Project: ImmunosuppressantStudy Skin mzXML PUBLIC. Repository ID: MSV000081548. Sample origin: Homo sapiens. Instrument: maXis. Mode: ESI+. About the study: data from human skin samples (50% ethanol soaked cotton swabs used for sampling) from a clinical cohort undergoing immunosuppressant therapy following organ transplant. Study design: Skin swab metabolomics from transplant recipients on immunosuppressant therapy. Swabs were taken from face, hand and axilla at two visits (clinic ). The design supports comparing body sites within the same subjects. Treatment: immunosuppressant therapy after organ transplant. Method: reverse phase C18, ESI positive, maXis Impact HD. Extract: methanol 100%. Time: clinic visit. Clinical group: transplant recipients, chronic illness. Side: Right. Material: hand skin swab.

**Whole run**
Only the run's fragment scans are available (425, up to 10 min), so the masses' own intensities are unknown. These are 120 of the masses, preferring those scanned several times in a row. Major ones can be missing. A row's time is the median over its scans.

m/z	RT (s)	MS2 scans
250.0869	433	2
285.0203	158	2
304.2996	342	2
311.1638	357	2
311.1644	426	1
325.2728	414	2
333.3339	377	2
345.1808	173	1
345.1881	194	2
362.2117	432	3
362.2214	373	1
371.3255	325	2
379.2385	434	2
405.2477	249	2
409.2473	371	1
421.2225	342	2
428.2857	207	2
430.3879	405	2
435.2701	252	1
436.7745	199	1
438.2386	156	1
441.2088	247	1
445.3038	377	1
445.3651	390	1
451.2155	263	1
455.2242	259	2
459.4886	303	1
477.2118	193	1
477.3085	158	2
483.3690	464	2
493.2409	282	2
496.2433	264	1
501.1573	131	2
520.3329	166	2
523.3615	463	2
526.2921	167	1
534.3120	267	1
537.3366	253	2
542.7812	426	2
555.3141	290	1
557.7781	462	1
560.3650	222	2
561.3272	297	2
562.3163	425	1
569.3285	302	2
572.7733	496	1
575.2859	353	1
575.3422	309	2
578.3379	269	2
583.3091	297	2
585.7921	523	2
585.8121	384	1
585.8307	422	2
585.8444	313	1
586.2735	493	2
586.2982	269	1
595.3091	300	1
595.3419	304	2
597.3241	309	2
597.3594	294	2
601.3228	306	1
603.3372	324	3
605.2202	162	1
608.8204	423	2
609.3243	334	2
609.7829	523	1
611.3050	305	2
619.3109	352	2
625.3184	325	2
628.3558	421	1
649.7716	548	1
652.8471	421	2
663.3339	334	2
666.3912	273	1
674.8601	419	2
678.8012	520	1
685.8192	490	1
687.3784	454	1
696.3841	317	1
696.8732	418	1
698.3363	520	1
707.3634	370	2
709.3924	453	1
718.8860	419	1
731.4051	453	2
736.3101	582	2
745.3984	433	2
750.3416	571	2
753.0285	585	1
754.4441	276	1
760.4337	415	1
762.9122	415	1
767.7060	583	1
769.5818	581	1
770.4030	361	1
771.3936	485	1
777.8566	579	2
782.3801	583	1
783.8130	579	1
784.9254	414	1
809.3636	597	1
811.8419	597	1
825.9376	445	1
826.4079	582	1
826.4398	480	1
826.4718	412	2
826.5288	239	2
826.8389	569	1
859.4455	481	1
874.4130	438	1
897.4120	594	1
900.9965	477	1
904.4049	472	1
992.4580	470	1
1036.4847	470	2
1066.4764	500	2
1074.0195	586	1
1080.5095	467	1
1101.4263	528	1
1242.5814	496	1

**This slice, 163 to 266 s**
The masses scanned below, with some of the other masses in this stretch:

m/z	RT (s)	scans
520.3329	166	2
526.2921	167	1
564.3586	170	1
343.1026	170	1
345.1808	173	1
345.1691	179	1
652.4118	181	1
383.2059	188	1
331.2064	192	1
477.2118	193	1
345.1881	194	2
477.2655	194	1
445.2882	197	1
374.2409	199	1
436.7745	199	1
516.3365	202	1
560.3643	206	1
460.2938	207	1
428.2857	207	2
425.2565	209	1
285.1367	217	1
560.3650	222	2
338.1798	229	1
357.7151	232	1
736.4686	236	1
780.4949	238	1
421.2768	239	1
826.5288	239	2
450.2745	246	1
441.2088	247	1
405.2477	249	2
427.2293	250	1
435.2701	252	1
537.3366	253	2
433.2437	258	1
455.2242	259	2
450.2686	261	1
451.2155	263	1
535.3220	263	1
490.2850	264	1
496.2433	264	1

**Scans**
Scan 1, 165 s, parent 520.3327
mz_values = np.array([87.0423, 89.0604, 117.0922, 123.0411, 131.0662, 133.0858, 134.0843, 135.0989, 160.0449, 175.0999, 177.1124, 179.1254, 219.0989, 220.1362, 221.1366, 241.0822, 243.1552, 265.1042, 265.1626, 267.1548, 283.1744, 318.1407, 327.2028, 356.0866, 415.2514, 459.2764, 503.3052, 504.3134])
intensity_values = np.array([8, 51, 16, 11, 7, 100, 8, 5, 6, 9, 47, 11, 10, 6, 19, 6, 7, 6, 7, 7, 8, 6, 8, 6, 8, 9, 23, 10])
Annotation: [M+NH4]+ of C22H46O12, probably undecaethylene glycol, OCCOCCOCCOCCOCCOCCOCCOCCOCCOCCOCCO. This scan alone may not settle the call.
Peak formulas, by exact mass: 503.3052: C22H47O12+; 415.2514: C18H39O10+ from *OCCOCCOCCOCCOCCOCCOCCOCCOCCO; 327.2028: C14H31O8+ from *OCCOCCOCCOCCOCCOCCOCCO; 318.1407: C10H24NO10+; 283.1744: C12H27O7+ from *OCCOCCOCCOCCOCCOCCO; 89.0604: C4H9O2+ from *CCOCCO
Structure candidates for C22H46O12 [M+NH4]+, most likely first: undecaethylene glycol, OCCOCCOCCOCCOCCOCCOCCOCCOCCOCCOCCO (0.79); something else (0.21)

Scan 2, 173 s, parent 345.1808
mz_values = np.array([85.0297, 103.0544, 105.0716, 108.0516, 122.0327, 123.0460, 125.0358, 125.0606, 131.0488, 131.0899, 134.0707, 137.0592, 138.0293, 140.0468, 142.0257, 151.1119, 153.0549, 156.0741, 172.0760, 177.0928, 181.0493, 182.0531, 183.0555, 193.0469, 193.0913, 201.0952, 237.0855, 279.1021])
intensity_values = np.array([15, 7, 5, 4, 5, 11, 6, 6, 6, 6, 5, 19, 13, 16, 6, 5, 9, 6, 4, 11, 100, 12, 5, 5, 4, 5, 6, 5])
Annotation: C19H25N2O4+; most likely C19H24N2O4 as [M+H]+. No structure assigned.
Peak formulas, by exact mass: 181.0493: C9H9O4+; 172.0760: C11H10NO+; 153.0549: C8H9O3+; 151.1119: C10H15O+; 140.0468: C7H8O3+•; 137.0592: C8H9O2+; 131.0488: C9H7O+; 125.0606: C7H9O2+; 103.0544: C8H7+

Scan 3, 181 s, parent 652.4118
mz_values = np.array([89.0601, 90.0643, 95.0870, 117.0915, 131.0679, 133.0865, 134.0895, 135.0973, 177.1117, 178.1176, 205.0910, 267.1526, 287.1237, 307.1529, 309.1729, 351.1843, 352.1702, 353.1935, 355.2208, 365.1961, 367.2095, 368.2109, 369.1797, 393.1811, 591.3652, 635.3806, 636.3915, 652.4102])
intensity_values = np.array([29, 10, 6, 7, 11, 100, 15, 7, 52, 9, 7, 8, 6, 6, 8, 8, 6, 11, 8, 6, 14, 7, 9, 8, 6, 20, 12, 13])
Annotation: [M+NH4]+ of C28H58O15, probably HO-PEG14-OH, OCCOCCOCCOCCOCCOCCOCCOCCOCCOCCOCCOCCOCCOCCO. Class: Organooxygen compounds.
Peak formulas, by exact mass: 652.4102: C28H62NO15+ precursor; 307.1529: C17H23O5+; 117.0915: C6H13O2+; 89.0601: C4H9O2+ from *CCOCCO
Structure candidates for C28H58O15 [M+NH4]+, most likely first: HO-PEG14-OH, OCCOCCOCCOCCOCCOCCOCCOCCOCCOCCOCCOCCOCCOCCO (0.85); something else (0.15)

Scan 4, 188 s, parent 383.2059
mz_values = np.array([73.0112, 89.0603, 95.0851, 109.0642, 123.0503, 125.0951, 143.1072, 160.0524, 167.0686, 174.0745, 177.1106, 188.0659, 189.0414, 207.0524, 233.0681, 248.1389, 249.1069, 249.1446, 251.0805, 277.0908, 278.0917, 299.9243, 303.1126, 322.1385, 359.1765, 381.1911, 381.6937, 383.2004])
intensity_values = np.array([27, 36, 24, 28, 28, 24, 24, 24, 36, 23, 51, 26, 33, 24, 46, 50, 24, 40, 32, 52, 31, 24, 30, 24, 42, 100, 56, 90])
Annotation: Small ions: 143.1072 C8H15O2+, 95.0851 C7H11+, 89.0603 C4H9O2+. Possible markers: 89.0603 (polyethylene glycol unit). Formula: undetermined. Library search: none.

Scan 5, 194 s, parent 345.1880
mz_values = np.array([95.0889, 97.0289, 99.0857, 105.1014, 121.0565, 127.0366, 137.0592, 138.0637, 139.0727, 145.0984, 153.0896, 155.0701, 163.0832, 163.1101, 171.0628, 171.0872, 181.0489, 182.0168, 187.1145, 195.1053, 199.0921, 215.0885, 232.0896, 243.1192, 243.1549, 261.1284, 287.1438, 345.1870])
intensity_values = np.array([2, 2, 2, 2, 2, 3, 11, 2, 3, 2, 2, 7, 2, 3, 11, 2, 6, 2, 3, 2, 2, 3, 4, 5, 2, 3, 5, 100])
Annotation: Small ions: 171.0872 C6H11N4O2+, 105.1014 C4H13N2O+, 97.0289 C5H5O2+. Ranked ion formulas (unconfirmed): C15H30NaO7+ 0.10. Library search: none.

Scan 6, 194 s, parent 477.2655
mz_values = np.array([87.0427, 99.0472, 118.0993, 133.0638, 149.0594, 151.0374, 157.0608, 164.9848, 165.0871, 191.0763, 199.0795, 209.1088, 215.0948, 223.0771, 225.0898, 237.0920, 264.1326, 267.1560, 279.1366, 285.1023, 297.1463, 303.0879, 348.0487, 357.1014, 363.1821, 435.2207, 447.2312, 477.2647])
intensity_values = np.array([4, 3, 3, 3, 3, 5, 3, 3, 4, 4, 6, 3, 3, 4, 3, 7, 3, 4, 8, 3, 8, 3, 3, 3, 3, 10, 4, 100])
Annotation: Mass differences fit C3H6 to 435.2207. Small ions: 157.0608 C6H9N2O3+. Formula: undetermined. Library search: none.

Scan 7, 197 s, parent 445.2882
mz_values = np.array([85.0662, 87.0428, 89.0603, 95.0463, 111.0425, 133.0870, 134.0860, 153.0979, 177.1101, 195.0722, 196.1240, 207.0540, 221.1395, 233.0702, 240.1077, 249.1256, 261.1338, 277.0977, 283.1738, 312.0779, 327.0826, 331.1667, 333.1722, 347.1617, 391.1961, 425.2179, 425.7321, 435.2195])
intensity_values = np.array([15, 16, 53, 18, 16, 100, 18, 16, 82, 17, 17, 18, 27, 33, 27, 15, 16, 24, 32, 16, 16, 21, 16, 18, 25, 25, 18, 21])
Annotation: Small ions: 89.0603 C4H9O2+. Possible markers: 89.0603 (polyethylene glycol unit). Formula: undetermined. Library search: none.

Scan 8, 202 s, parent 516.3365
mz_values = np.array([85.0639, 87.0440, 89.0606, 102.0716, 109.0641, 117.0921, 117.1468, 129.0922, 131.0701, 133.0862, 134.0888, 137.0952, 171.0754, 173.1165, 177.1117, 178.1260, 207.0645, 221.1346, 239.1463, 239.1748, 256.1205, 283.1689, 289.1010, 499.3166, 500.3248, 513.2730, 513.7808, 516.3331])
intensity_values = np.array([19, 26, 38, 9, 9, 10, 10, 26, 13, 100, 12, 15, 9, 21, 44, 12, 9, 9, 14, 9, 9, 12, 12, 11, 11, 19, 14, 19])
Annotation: Tentatively C=CCOCCOCCOCCOCCOCCOCCOCCOCCOCCOCCO (C23H46O11, [M+NH4]+). This scan alone may not settle the call.
Peak formulas, by exact mass: 516.3331: C23H50NO11+ precursor; 283.1689: C19H23O2+; 207.0645: C11H11O4+; 173.1165: C9H17O3+; 137.0952: C9H13O+; 131.0701: C6H11O3+; 117.0921: C6H13O2+; 109.0641: C7H9O+; 89.0606: C4H9O2+; 87.0440: C4H7O2+; 85.0639: C5H9O+
Structure candidates for C23H46O11 [M+NH4]+, most likely first: C=CCOCCOCCOCCOCCOCCOCCOCCOCCOCCOCCO (0.53); something else (0.47)

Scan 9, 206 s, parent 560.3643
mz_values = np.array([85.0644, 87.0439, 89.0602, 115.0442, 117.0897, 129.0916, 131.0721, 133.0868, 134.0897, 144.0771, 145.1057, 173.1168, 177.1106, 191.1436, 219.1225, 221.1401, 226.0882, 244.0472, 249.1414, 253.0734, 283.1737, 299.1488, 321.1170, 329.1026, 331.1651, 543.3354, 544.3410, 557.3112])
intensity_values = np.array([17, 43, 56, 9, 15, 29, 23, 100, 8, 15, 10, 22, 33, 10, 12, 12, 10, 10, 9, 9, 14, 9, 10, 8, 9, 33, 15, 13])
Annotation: Tentative composition C25H54NO12+.
Peak formulas, by exact mass: 543.3354: C25H51O12+; 299.1488: C15H23O6+; 283.1737: C12H27O7+; 221.1401: C13H19NO2+•; 219.1225: C10H19O5+; 191.1436: C13H19O+; 173.1168: C9H17O3+; 131.0721: C9H9N+•; 129.0916: C7H13O2+; 89.0602: C4H9O2+; 87.0439: C4H7O2+; 85.0644: C5H9O+
Structure candidates for C25H50O12 [M+NH4]+, most likely first: C=CCOCCOCCOCCOCCOCCOCCOCCOCCOCCOCCOCCO (0.21); OCCOCCOCCOCCOCCOCCOCCOCCOCCOCCOC1CCCCO1 (0.05); CC(C)(C)OC(=O)CCOCCOCCOCCOCCOCCOCCOCCOCCOCCO (0.03); something else (0.71)

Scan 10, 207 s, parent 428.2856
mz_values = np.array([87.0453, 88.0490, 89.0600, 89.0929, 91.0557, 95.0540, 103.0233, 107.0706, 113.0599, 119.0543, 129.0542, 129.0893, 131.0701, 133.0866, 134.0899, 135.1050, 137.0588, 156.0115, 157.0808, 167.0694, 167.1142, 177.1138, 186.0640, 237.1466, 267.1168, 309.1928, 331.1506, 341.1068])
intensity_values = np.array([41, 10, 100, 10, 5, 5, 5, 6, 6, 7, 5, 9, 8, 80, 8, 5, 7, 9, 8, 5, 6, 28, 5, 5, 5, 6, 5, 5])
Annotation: The ion is C19H42NO9+. This scan alone may not settle the call.
Peak formulas, by exact mass: 167.0694: C9H11O3+; 137.0588: C8H9O2+; 131.0701: C6H11O3+; 129.0542: C6H9O3+; 113.0599: C6H9O2+; 107.0706: C4H11O3+; 89.0600: C4H9O2+

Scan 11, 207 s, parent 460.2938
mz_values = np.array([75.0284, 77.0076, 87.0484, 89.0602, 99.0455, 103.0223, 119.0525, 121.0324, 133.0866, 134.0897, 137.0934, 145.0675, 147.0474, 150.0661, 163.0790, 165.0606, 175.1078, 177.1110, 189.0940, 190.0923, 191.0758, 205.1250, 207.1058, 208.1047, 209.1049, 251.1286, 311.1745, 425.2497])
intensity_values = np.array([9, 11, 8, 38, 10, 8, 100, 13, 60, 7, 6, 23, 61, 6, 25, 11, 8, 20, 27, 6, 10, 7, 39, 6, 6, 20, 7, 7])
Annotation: Small ions: 89.0602 C4H9O2+. Possible markers: 89.0602 (polyethylene glycol unit). Formula: undetermined. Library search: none.

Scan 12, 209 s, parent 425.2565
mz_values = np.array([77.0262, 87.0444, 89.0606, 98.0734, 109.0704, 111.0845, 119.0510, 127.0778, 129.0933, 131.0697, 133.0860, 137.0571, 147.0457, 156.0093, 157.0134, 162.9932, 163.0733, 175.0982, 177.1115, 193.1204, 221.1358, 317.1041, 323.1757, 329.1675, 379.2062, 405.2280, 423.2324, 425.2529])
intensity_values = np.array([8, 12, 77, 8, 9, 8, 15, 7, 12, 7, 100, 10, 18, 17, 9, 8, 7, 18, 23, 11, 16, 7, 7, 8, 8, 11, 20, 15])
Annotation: Small ions: 89.0606 C4H9O2+, 87.0444 C4H7O2+. Possible markers: 89.0606 (polyethylene glycol unit). Formula: undetermined. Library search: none.

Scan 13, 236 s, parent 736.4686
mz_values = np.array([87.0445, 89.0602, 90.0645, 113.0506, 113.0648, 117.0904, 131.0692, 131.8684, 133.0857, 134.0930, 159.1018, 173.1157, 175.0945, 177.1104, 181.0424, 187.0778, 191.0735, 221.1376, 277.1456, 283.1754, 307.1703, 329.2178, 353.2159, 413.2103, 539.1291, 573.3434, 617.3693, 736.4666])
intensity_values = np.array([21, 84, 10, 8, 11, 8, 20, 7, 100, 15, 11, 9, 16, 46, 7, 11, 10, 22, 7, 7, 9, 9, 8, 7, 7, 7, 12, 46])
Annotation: C33H70NO16+; most likely C33H66O16 as [M+NH4]+. No structure assigned. This scan alone may not settle the call.
Peak formulas, by exact mass: 736.4666: C33H70NO16+ precursor; 353.2159: C16H33O8+; 307.1703: C21H23O2+; 283.1754: C12H27O7+; 221.1376: C10H21O5+; 159.1018: C8H15O3+; 117.0904: C6H13O2+; 89.0602: C4H9O2+; 87.0445: C4H7O2+
Structure candidates for C33H66O16 [M+NH4]+, most likely first: C=CCOCCOCCOCCOCCOCCOCCOCCOCCOCCOCCOCCOCCOCCOCCOCCO (0.25); CC(C)(C)OC(=O)CCOCCOCCOCCOCCOCCOCCOCCOCCOCCOCCOCCOCCOCCO (0.07); OCCOCCOCCOCCOCCOCCOCCOCCOCCOCCOCCOCCOCCOCCOC1CCCCO1 (in silico) (0.03); something else (0.65)

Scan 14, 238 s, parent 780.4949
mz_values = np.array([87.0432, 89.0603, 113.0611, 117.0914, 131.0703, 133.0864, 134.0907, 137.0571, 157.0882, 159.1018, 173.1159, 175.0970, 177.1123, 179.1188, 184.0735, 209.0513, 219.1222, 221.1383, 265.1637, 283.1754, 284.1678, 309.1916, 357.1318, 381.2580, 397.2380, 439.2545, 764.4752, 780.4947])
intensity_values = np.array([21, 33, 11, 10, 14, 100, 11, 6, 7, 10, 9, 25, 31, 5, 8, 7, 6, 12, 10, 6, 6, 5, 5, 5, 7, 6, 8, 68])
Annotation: Tentative composition C35H74NO17+. The call may need more than this one scan.
Peak formulas, by exact mass: 780.4947: C35H74NO17+ precursor; 397.2380: C25H33O4+; 381.2580: C29H33+; 357.1318: C20H21O6+; 309.1916: C14H29O7+; 283.1754: C12H27O7+; 265.1637: C12H25O6+; 221.1383: C10H21O5+; 219.1222: C10H19O5+; 175.0970: C8H15O4+; 159.1018: C8H15O3+; 131.0703: C6H11O3+; 117.0914: C6H13O2+; 89.0603: C4H9O2+; 87.0432: C4H7O2+
Structure candidates for C35H70O17 [M+NH4]+, most likely first: C=CCOCCOCCOCCOCCOCCOCCOCCOCCOCCOCCOCCOCCOCCOCCOCCOCCO (0.14); something else (0.86)

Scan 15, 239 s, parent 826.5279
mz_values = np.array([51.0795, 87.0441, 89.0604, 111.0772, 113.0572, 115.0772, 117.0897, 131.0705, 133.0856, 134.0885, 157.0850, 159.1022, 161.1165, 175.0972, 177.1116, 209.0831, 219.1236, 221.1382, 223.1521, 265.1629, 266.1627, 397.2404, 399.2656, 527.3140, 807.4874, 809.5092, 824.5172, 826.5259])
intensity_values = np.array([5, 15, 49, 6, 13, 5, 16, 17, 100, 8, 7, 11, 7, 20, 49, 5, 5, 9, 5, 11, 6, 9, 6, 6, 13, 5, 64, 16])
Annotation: Small ions: 159.1022 C8H15O3+, 89.0604 C4H9O2+, 87.0441 C4H7O2+. Possible markers: 89.0604 (polyethylene glycol unit). Formula: undetermined. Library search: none.

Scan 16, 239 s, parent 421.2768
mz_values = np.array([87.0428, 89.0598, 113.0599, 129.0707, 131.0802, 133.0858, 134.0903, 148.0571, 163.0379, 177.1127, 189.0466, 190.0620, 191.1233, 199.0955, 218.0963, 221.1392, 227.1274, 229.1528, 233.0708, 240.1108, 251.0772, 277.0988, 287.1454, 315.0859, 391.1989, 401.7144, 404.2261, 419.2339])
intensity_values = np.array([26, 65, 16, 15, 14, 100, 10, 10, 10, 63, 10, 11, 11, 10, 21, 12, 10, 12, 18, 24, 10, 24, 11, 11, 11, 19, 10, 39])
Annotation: Small ions: 129.0707 C10H9+, 89.0598 C4H9O2+. Possible markers: 89.0598 (polyethylene glycol unit). Formula: undetermined. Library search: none.

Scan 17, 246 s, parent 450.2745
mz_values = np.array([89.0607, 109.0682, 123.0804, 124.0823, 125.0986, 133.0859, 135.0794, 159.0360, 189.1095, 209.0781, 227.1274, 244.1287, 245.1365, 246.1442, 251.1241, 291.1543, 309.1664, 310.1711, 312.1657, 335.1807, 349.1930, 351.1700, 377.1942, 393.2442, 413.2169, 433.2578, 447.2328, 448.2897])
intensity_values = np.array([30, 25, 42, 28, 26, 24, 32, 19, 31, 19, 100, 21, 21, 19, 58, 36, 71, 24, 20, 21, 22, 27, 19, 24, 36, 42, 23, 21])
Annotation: Small ions: 89.0607 C4H9O2+. Possible markers: 89.0607 (polyethylene glycol unit). Formula: undetermined. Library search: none.

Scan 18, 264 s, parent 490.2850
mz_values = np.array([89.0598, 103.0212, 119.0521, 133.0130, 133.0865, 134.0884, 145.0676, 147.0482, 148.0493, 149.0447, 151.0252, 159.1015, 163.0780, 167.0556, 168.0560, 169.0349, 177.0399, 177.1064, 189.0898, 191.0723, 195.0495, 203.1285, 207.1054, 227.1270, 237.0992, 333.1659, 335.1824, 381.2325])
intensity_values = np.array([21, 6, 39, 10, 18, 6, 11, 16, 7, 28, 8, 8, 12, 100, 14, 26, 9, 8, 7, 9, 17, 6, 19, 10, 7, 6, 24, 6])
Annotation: Small ions: 89.0598 C4H9O2+. Possible markers: 89.0598 (polyethylene glycol unit). Ranked ion formulas (unconfirmed): C24H44NO7S+ 0.08. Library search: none.

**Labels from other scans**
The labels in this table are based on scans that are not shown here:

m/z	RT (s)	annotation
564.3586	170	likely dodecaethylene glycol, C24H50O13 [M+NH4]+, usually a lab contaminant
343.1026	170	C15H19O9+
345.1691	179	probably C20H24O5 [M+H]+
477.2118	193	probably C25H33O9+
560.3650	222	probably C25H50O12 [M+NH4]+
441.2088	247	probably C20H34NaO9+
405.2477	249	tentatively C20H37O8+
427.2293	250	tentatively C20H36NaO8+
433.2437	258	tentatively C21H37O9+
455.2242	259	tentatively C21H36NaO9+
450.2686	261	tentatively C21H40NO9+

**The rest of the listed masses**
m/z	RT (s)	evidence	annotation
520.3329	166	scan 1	likely undecaethylene glycol, C22H46O12 [M+NH4]+, usually a lab contaminant
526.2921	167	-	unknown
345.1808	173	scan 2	probably C19H24N2O4 [M+H]+
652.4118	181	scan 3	likely HO-PEG14-OH, C28H58O15 [M+NH4]+, usually a lab contaminant
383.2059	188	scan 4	unknown
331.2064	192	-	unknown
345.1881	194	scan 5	unknown
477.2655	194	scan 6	unknown
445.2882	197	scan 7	unknown
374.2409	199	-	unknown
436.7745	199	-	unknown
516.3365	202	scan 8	tentatively C=CCOCCOCCOCCOCCOCCOCCOCCOCCOCCOCCO, C23H46O11 [M+NH4]+, usually a lab contaminant
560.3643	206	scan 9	tentatively C25H54NO12+
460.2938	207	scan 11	unknown
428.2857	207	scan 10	probably C19H42NO9+
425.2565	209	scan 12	unknown
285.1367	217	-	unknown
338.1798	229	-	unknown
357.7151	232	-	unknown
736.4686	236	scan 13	probably C33H66O16 [M+NH4]+
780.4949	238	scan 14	tentatively C35H74NO17+
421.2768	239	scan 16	unknown
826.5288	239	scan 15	unknown
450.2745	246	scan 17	unknown
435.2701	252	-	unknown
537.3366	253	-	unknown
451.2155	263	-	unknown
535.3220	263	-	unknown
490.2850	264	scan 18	unknown
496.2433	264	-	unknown